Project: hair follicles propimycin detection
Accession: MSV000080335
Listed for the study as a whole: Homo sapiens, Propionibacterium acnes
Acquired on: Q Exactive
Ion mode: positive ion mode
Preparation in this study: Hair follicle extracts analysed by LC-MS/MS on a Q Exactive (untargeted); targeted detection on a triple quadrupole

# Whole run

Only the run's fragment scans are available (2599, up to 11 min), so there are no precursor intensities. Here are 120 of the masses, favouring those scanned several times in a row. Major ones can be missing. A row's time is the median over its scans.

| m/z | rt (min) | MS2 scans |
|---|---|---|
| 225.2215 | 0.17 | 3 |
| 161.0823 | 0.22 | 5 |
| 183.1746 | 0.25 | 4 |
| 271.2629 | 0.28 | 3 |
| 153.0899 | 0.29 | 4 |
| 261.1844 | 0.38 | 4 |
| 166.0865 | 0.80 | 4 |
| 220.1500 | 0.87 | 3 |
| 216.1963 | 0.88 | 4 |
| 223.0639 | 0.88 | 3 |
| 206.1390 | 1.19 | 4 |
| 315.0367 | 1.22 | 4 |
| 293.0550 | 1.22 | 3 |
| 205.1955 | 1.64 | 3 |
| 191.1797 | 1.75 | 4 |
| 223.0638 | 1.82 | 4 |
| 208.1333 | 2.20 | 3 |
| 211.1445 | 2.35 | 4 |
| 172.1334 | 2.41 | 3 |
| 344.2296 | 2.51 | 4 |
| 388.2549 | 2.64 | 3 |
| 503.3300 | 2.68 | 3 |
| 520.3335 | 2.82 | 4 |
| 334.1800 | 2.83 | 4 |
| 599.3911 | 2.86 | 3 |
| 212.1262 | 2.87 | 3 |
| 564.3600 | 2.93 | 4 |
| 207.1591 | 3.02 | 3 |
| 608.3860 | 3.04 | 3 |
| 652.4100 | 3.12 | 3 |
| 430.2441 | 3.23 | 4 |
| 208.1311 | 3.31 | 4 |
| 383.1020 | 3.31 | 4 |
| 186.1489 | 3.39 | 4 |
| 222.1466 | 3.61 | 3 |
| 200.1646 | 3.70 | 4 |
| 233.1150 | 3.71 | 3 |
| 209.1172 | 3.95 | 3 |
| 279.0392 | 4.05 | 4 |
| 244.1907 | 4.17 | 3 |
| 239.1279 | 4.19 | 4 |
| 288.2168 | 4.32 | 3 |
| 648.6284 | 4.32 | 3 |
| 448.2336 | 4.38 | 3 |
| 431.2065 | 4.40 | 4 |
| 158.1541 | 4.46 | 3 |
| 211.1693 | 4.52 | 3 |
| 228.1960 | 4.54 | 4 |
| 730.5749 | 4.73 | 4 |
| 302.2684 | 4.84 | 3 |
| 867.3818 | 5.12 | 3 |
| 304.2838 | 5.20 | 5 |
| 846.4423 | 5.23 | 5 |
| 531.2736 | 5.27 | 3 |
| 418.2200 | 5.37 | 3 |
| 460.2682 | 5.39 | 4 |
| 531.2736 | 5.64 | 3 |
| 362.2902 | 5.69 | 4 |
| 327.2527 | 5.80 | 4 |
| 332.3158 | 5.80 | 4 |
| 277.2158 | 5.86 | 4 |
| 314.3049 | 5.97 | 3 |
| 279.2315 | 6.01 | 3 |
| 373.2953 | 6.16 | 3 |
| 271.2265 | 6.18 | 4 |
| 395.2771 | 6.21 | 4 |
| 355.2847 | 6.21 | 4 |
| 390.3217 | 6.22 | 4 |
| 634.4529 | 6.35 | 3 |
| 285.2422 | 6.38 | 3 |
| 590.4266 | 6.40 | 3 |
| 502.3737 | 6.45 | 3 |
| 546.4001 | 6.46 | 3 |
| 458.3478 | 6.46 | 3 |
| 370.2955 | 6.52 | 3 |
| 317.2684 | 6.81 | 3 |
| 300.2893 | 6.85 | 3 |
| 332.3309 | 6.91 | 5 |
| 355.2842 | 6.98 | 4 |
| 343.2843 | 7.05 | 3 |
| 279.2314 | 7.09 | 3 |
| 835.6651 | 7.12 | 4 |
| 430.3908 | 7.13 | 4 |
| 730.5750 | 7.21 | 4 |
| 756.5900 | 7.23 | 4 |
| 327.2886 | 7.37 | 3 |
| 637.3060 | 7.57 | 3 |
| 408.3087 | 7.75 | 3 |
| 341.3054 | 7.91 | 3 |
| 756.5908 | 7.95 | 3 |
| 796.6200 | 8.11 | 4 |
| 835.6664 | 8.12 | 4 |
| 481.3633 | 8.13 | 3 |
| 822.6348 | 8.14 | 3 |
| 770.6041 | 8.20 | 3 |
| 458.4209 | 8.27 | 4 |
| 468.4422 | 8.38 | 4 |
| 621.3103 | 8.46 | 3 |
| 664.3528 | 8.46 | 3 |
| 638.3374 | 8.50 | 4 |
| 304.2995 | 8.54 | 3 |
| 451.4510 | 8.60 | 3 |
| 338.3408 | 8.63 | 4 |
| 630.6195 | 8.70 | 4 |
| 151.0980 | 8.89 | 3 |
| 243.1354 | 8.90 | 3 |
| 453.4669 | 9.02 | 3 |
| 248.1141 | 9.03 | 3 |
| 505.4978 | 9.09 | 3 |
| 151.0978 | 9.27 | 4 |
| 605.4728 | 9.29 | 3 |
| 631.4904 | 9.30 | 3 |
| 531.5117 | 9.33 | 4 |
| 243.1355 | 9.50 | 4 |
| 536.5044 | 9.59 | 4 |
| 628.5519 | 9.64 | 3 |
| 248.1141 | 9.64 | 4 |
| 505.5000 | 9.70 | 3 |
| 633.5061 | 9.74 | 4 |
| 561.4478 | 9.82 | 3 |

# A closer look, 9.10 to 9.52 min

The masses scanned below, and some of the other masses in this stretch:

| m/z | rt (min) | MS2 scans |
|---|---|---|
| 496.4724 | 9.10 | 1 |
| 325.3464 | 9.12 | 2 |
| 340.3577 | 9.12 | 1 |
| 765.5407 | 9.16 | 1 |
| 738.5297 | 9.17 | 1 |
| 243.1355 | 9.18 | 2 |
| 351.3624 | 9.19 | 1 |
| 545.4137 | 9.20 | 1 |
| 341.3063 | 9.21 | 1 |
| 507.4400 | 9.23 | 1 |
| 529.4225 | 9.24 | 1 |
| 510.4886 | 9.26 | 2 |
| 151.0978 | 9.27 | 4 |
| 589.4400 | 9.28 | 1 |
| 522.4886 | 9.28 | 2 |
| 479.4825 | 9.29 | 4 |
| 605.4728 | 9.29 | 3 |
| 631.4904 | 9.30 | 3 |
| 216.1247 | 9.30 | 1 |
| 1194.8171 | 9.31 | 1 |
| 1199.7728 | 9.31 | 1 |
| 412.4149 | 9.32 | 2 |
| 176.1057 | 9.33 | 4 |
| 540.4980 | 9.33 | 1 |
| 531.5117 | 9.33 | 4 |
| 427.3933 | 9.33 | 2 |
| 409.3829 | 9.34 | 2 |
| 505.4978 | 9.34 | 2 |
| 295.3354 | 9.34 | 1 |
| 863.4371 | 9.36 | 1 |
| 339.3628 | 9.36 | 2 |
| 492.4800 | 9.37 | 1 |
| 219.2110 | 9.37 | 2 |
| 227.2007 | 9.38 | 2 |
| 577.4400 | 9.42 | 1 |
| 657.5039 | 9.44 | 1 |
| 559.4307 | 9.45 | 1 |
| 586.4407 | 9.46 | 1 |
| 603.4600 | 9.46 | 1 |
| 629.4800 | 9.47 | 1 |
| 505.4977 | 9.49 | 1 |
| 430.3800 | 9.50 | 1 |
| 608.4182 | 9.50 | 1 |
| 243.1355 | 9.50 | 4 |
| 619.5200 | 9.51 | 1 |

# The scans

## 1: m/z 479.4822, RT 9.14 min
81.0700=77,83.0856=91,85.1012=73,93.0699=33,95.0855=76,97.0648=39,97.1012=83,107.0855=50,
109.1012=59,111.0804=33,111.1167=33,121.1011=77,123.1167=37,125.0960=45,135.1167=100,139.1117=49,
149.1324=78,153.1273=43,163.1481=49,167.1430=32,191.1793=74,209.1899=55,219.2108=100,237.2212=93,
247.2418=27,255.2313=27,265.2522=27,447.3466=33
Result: Likely formula C32H62O2 ([M+H]+, ion C32H63O2+). (p = 0.80). Likely class: Fatty Acyls.
Assigned peaks: 81.0700: C6H9+ | 83.0856: C6H11+ | 85.1012: C6H13+ | 93.0699: C7H9+ | 95.0855: C7H11+ | 97.0648: C6H9O+ | 97.1012: C7H13+ | 107.0855: C8H11+ | 109.1012: C8H13+ | 111.0804: C7H11O+ | 111.1167: C8H15+ | 125.0960: C8H13O+ | 139.1117: C9H15O+ | 149.1324: C11H17+ | 153.1273: C10H17O+ | 163.1481: C12H19+ | 167.1430: C11H19O+ | 191.1793: C14H23+ | 209.1899: C14H25O+ | 219.2108: C16H27+ | 237.2212: C16H29O+ | 247.2418: C18H31+ | 255.2313: C16H31O2+ | 265.2522: C18H33O+

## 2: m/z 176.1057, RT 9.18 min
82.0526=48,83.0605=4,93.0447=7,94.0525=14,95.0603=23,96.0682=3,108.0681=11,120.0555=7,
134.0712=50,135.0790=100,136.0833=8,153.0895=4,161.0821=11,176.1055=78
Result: Unassigned.

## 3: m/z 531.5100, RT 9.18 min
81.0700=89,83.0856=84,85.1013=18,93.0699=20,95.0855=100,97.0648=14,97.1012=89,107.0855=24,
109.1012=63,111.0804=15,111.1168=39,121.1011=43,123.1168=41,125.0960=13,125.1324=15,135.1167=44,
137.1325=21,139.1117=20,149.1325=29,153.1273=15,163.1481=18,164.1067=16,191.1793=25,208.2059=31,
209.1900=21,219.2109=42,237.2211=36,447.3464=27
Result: Small ions: 163.1481 C12H19+, 149.1325 C11H17+, 137.1325 C10H17+, 125.1324 C9H17+, 111.1168 C8H15+, 109.1012 C8H13+, 107.0855 C8H11+, 97.1012 C7H13+, 95.0855 C7H11+, 93.0699 C7H9+, 85.1013 C6H13+, 83.0856 C6H11+, 81.0700 C6H9+. Formula candidates: C31H67N2O4+ 0.12.

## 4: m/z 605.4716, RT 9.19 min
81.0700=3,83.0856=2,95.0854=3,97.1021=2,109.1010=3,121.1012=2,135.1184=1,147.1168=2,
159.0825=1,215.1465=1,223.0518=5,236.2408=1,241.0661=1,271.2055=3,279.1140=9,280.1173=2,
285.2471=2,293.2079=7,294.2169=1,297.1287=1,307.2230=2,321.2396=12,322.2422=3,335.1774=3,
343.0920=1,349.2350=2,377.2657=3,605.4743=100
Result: Tentative composition C35H66NaO6+. This scan alone may not settle the call. (p = 0.57).
Assigned peaks: 81.0700: C6H9+ | 83.0856: C6H11+ | 95.0854: C7H11+ | 97.1021: C7H13+ | 109.1010: C8H13+ | 147.1168: C11H15+ | 271.2055: C19H27O+ | 293.2079: C16H30NaO3+ | 307.2230: C17H32NaO3+ | 321.2396: C18H34NaO3+ | 349.2350: C19H34NaO4+ | 377.2657: C21H38NaO4+ | 605.4743: C35H66NaO6+ precursor

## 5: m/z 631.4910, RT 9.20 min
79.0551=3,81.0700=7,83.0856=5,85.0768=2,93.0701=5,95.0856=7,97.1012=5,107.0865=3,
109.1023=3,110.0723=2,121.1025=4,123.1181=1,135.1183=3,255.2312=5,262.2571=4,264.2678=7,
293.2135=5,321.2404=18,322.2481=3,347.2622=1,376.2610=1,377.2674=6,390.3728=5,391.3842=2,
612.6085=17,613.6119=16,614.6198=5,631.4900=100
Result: The ion is C37H68NaO6+. This scan alone may not settle the call.

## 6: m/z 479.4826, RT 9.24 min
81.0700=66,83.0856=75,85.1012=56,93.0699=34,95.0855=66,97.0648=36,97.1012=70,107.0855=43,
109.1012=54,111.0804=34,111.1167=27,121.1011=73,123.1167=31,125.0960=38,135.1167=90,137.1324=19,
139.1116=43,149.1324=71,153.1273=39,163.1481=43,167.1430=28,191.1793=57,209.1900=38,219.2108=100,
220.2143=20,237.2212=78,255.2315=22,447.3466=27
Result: Likely formula C32H62O2 ([M+H]+, ion C32H63O2+). (p = 0.80).
Assigned peaks: 81.0700: C6H9+ | 83.0856: C6H11+ | 85.1012: C6H13+ | 93.0699: C7H9+ | 95.0855: C7H11+ | 97.0648: C6H9O+ | 97.1012: C7H13+ | 107.0855: C8H11+ | 109.1012: C8H13+ | 111.0804: C7H11O+ | 111.1167: C8H15+ | 125.0960: C8H13O+ | 137.1324: C10H17+ | 139.1116: C9H15O+ | 149.1324: C11H17+ | 153.1273: C10H17O+ | 163.1481: C12H19+ | 167.1430: C11H19O+ | 191.1793: C14H23+ | 209.1900: C14H25O+ | 219.2108: C16H27+ | 237.2212: C16H29O+ | 255.2315: C16H31O2+

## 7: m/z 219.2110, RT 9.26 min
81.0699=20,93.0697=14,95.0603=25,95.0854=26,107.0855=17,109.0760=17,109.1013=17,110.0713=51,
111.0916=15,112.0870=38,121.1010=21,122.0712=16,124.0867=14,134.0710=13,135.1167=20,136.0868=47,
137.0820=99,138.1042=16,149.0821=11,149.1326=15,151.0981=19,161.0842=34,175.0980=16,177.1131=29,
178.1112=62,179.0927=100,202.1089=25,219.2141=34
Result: Tentative composition C16H27+. Some main peaks are unassigned, so the spectrum may be mixed.

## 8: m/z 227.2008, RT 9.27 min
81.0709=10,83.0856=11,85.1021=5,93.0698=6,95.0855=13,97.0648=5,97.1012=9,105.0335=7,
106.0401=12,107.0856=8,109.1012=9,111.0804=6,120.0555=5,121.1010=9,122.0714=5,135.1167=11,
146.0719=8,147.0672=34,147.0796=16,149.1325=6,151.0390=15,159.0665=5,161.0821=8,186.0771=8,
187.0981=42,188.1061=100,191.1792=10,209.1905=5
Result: The ion is C14H27O2+. Some main peaks are unassigned, so the spectrum may be mixed.

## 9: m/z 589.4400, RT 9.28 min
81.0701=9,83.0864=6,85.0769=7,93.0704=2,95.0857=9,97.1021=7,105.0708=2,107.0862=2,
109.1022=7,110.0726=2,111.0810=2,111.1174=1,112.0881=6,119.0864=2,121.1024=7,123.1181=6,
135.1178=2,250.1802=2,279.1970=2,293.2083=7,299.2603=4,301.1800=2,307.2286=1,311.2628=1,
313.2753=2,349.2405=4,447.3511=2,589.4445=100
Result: Small ions: 119.0864 C9H11+, 111.1174 C8H15+, 111.0810 C7H11O+, 107.0862 C8H11+, 105.0708 C8H9+, 97.1021 C7H13+, 95.0857 C7H11+, 93.0704 C7H9+, 85.0769 C4H9N2+, 83.0864 C6H11+, 81.0701 C6H9+.

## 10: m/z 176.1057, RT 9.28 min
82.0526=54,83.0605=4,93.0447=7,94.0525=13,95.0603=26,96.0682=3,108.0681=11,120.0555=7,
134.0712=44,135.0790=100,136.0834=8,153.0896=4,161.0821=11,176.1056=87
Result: Tentative composition C11H14NO+. This spectrum alone may not be enough to confirm it.

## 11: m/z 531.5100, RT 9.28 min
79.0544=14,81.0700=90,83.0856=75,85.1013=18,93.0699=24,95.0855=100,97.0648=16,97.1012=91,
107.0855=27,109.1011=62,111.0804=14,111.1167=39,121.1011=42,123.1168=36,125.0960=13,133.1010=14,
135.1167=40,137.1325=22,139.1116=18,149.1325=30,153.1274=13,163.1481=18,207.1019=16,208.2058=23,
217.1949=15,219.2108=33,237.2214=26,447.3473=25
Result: Small ions: 163.1481 C12H19+, 149.1325 C11H17+, 137.1325 C10H17+, 133.1010 C10H13+, 111.1167 C8H15+, 109.1011 C8H13+, 107.0855 C8H11+, 97.1012 C7H13+, 95.0855 C7H11+, 93.0699 C7H9+, 85.1013 C6H13+, 83.0856 C6H11+, 81.0700 C6H9+, 79.0544 C6H7+. Formula candidates: C31H67N2O4+ 0.12.

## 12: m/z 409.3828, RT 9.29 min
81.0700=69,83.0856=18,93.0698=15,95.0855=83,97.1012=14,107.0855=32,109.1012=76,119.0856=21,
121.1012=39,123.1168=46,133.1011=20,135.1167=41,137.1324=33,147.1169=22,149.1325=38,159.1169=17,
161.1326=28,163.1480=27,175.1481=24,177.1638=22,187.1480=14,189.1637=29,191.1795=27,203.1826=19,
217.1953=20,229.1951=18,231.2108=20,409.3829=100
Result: The ion is C30H49+. This scan alone may not settle the call. (p = 0.98).
Assigned peaks: 81.0700: C6H9+ | 83.0856: C6H11+ | 93.0698: C7H9+ | 95.0855: C7H11+ | 97.1012: C7H13+ | 107.0855: C8H11+ | 109.1012: C8H13+ | 119.0856: C9H11+ | 133.1011: C10H13+ | 137.1324: C10H17+ | 147.1169: C11H15+ | 149.1325: C11H17+ | 159.1169: C12H15+ | 161.1326: C12H17+ | 163.1480: C12H19+ | 175.1481: C13H19+ | 177.1638: C13H21+ | 187.1480: C14H19+ | 189.1637: C14H21+ | 191.1795: C14H23+ | 217.1953: C16H25+ | 229.1951: C17H25+ | 231.2108: C17H27+ | 409.3829: C30H49+ precursor

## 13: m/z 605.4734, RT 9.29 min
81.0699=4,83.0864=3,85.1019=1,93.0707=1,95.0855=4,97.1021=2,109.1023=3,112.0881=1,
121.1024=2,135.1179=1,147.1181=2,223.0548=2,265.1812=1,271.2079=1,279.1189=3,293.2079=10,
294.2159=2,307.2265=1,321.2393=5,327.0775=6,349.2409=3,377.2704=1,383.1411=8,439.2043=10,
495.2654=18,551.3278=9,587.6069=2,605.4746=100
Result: Tentative composition C35H66NaO6+. This scan alone may not settle the call.

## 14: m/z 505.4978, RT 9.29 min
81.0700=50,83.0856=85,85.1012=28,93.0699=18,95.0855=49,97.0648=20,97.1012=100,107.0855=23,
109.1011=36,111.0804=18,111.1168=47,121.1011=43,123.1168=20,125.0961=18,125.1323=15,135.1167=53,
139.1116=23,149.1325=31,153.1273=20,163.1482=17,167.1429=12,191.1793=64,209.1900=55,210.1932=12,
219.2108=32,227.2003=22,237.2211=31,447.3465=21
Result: Likely formula C34H64O2 ([M+H]+, ion C34H65O2+). (p = 0.80). Likely class: Fatty Acyls.
Assigned peaks: 81.0700: C6H9+ | 83.0856: C6H11+ | 85.1012: C6H13+ | 93.0699: C7H9+ | 95.0855: C7H11+ | 97.0648: C6H9O+ | 97.1012: C7H13+ | 107.0855: C8H11+ | 109.1011: C8H13+ | 111.0804: C7H11O+ | 111.1168: C8H15+ | 125.0961: C8H13O+ | 125.1323: C9H17+ | 139.1116: C9H15O+ | 149.1325: C11H17+ | 153.1273: C10H17O+ | 163.1482: C12H19+ | 167.1429: C11H19O+ | 191.1793: C14H23+ | 209.1900: C14H25O+ | 219.2108: C16H27+ | 227.2003: C14H27O2+ | 237.2211: C16H29O+

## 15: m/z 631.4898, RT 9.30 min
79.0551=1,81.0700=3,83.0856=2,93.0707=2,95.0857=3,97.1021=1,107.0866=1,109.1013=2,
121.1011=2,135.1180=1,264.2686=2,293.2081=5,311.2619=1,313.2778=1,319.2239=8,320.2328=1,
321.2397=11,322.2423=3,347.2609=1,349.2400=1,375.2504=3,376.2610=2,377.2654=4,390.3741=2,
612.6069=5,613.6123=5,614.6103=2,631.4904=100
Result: Tentative composition C37H68NaO6+.
Assigned peaks: 79.0551: C6H7+ | 81.0700: C6H9+ | 83.0856: C6H11+ | 93.0707: C7H9+ | 95.0857: C7H11+ | 97.1021: C7H13+ | 109.1013: C8H13+ | 293.2081: C16H30NaO3+ | 319.2239: C18H32NaO3+ | 321.2397: C18H34NaO3+ | 375.2504: C21H36NaO4+ | 377.2654: C21H38NaO4+ | 631.4904: C37H68NaO6+ precursor

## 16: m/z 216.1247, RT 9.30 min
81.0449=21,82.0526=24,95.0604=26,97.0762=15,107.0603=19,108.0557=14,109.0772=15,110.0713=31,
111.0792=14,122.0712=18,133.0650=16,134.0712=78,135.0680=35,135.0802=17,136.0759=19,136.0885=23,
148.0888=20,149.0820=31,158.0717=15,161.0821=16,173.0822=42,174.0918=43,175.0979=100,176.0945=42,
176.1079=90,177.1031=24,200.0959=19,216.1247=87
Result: Tentative composition C11H14N5+. This spectrum alone may not be enough to confirm it. (p = 0.80).
Assigned peaks: 81.0449: C4H5N2+ | 95.0604: C5H7N2+ | 97.0762: C5H9N2+ | 107.0603: C6H7N2+ | 108.0557: C5H6N3+ | 110.0713: C5H8N3+ | 122.0712: C6H8N3+ loss of C5H6N2 | 134.0712: C7H8N3+ loss of C4H6N2 | 149.0820: C7H9N4+ loss of C4H5N | 158.0717: C9H8N3+ loss of C2H6N2 | 161.0821: C8H9N4+ loss of C3H5N | 173.0822: C9H9N4+ loss of C2H5N | 175.0979: C9H11N4+ loss of C2H3N | 216.1247: C11H14N5+ precursor

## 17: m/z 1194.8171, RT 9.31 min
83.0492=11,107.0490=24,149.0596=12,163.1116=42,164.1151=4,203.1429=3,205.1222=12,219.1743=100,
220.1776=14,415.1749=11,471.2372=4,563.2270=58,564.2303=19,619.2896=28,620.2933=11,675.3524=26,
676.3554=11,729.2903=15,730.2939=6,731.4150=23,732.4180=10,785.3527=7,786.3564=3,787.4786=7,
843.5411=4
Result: Likely Antioxidant 1010, CC(C)(C)c1cc(CCC(=O)OCC(COC(=O)CCc2cc(C(C)(C)C)c(O)c(C(C)(C)C)c2)(COC(=O)CCc2cc(C(C)(C)C)c(O)c(C(C)(C)C)c2)COC(=O)CCc2cc(C(C)(C)C)c(O)c(C(C)(C)C)c2)cc(C(C)(C)C)c1O (C73H108O12, [M+NH4]+). (p = 0.84).
Assigned peaks: 83.0492: C5H7O+ | 107.0490: C7H7O+ hydroxybenzyl | 149.0596: C9H9O2+ | 163.1116: C11H15O+ | 205.1222: C13H17O2+ | 219.1743: C15H23O+ from *Cc1cc(C(C)(C)C)c(O)c(C(C)(C)C)c1 | 415.1749: C23H27O7+ | 471.2372: C27H35O7+ | 675.3524: C40H51O9+ | 729.2903: C41H45O12+ | 731.4150: C44H59O9+ | 785.3527: C45H53O12+ | 787.4786: C48H67O9+ | 843.5411: C52H75O9+
Possible structures for C73H108O12 [M+NH4]+ (probability): Antioxidant 1010, CC(C)(C)c1cc(CCC(=O)OCC(COC(=O)CCc2cc(C(C)(C)C)c(O)c(C(C)(C)C)c2)(COC(=O)CCc2cc(C(C)(C)C)c(O)c(C(C)(C)C)c2)COC(=O)CCc2cc(C(C)(C)C)c(O)c(C(C)(C)C)c2)cc(C(C)(C)C)c1O: 84% | something else: 16%

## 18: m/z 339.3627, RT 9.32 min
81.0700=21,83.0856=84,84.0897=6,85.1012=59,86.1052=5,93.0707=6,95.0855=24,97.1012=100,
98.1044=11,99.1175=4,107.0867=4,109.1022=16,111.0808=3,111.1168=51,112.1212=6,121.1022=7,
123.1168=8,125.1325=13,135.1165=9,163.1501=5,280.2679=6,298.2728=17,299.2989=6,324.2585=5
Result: Likely formula C23H46O ([M+H]+, ion C23H47O+). (p = 0.84).
Assigned peaks: 81.0700: C6H9+ | 83.0856: C6H11+ | 85.1012: C6H13+ | 95.0855: C7H11+ | 97.1012: C7H13+ | 99.1175: C7H15+ | 109.1022: C8H13+ | 111.1168: C8H15+ | 125.1325: C9H17+

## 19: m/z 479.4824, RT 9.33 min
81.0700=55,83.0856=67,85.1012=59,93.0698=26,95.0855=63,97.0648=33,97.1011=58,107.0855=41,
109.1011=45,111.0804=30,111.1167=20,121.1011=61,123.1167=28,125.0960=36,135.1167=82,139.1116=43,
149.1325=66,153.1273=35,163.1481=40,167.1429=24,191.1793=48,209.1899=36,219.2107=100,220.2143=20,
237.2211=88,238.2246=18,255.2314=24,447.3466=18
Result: Likely formula C32H62O2 ([M+H]+, ion C32H63O2+). (p = 0.80).
Assigned peaks: 81.0700: C6H9+ | 83.0856: C6H11+ | 85.1012: C6H13+ | 93.0698: C7H9+ | 95.0855: C7H11+ | 97.0648: C6H9O+ | 97.1011: C7H13+ | 107.0855: C8H11+ | 109.1011: C8H13+ | 111.0804: C7H11O+ | 111.1167: C8H15+ | 125.0960: C8H13O+ | 139.1116: C9H15O+ | 149.1325: C11H17+ | 153.1273: C10H17O+ | 163.1481: C12H19+ | 167.1429: C11H19O+ | 191.1793: C14H23+ | 209.1899: C14H25O+ | 219.2107: C16H27+ | 237.2211: C16H29O+ | 255.2314: C16H31O2+

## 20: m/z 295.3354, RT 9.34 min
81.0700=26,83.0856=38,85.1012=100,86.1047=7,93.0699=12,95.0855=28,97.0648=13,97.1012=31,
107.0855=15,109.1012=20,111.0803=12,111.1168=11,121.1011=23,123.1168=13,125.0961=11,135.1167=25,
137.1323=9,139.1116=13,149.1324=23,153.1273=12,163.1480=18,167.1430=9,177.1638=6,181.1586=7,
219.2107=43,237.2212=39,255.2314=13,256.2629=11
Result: Small ions: 111.1168 C8H15+, 97.1012 C7H13+, 95.0855 C7H11+, 93.0699 C7H9+, 85.1012 C6H13+, 83.0856 C6H11+, 81.0700 C6H9+.

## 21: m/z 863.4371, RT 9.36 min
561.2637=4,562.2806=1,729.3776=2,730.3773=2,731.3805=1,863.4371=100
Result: Tentative composition C43H68NaO16+. This scan alone may not settle the call. (p = 0.76).
Assigned peaks: 561.2637: C28H42NaO10+ | 729.3776: C38H58NaO12+ | 863.4371: C43H68NaO16+ precursor

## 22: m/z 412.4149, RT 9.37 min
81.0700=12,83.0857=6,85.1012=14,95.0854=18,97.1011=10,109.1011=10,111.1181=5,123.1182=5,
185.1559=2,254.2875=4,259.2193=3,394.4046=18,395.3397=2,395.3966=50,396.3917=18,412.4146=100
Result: Tentative composition C26H54NO2+. (p = 0.59).
Assigned peaks: 81.0700: C6H9+ | 83.0857: C6H11+ | 85.1012: C6H13+ | 95.0854: C7H11+ | 97.1011: C7H13+ | 109.1011: C8H13+ | 394.4046: C26H52NO+ loss of H2O | 412.4146: C26H54NO2+ precursor
Possible structures for C26H53NO2 [M+H]+ (probability): NAE 24:0, CCCCCCCCCCCCCCCCCCCCCCCC(=O)NCCO: 25% | something else: 75%

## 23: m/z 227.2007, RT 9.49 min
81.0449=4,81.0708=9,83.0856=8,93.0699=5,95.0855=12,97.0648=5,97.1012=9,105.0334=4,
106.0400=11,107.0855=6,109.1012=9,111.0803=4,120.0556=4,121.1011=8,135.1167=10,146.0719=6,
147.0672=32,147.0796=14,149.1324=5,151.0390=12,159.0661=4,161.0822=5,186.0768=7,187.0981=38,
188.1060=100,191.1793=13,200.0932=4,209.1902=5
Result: The ion is C14H27O2+. Some main peaks are unassigned, so the spectrum may be mixed.

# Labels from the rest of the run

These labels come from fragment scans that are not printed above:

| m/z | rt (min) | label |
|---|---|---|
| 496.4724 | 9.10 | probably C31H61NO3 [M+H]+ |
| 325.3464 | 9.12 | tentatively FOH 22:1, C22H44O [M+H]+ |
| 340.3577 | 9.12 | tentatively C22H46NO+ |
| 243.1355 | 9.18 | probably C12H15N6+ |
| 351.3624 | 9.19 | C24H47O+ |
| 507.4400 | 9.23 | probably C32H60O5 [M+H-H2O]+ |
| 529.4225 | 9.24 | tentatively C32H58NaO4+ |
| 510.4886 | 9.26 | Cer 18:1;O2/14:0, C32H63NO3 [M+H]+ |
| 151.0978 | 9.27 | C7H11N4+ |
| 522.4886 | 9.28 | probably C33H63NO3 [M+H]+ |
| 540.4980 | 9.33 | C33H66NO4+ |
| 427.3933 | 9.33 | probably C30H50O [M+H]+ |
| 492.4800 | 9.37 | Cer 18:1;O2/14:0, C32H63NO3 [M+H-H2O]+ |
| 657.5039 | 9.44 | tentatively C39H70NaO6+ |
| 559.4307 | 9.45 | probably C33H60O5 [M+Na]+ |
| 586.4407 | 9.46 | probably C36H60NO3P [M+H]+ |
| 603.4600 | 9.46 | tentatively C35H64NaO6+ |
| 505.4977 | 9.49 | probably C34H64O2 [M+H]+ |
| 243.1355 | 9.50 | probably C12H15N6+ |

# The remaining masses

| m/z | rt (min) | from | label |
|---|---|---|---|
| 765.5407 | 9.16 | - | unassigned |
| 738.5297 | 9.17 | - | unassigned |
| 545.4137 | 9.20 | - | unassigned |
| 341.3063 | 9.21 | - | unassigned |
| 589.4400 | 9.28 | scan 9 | unassigned |
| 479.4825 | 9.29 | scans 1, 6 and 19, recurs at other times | probably C32H62O2 [M+H]+ (perhaps background, or a peak's tail) |
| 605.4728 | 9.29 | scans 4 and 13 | tentatively C35H66NaO6+ |
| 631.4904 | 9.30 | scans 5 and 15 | probably C37H68NaO6+ |
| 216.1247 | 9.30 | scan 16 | tentatively C11H14N5+ |
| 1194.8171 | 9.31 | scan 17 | likely Antioxidant 1010, C73H108O12 [M+NH4]+, usually a lab contaminant |
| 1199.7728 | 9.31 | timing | probably [M+Na]+ of the molecule that gives 1194.8171 (likely Antioxidant 1010), usually a lab contaminant |
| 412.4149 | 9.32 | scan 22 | tentatively C26H54NO2+ |
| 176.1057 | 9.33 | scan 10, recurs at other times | tentatively C11H14NO+ (perhaps background, or a peak's tail) |
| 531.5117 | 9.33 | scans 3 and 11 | unassigned |
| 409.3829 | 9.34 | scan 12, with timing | probably [M+H-H2O]+ of the molecule that gives 427.3933 (C30H50O) |
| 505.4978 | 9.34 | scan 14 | probably C34H64O2 [M+H]+ |
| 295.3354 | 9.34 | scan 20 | unassigned |
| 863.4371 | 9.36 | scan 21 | tentatively C43H68NaO16+ |
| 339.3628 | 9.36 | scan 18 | probably C23H46O [M+H]+ |
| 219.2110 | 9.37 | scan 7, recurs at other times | tentatively C16H27+ (the spectrum may be mixed) (perhaps background, or a peak's tail) |
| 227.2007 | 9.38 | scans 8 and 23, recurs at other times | probably C14H27O2+ (the spectrum may be mixed) (perhaps background, or a peak's tail) |
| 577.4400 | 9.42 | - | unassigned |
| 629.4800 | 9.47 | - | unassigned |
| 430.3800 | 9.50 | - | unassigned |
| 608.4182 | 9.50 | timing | probably [M+Na]+ of the molecule that gives 586.4407 (C36H60NO3P) |
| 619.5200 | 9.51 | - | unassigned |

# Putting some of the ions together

- At 9.31 min, 2 masses probably come from one molecule, likely Antioxidant 1010 (C73H108O12), usually a lab contaminant: 1194.8171 [M+NH4]+ and 1199.7728 [M+Na]+.
- At 9.33 min, 2 masses probably come from one molecule, C30H50O: 427.3933 [M+H]+ and 409.3829 [M+H-H2O]+.
- At 9.46 min, 2 masses probably come from one molecule, C36H60NO3P: 586.4407 [M+H]+ and 608.4182 [M+Na]+.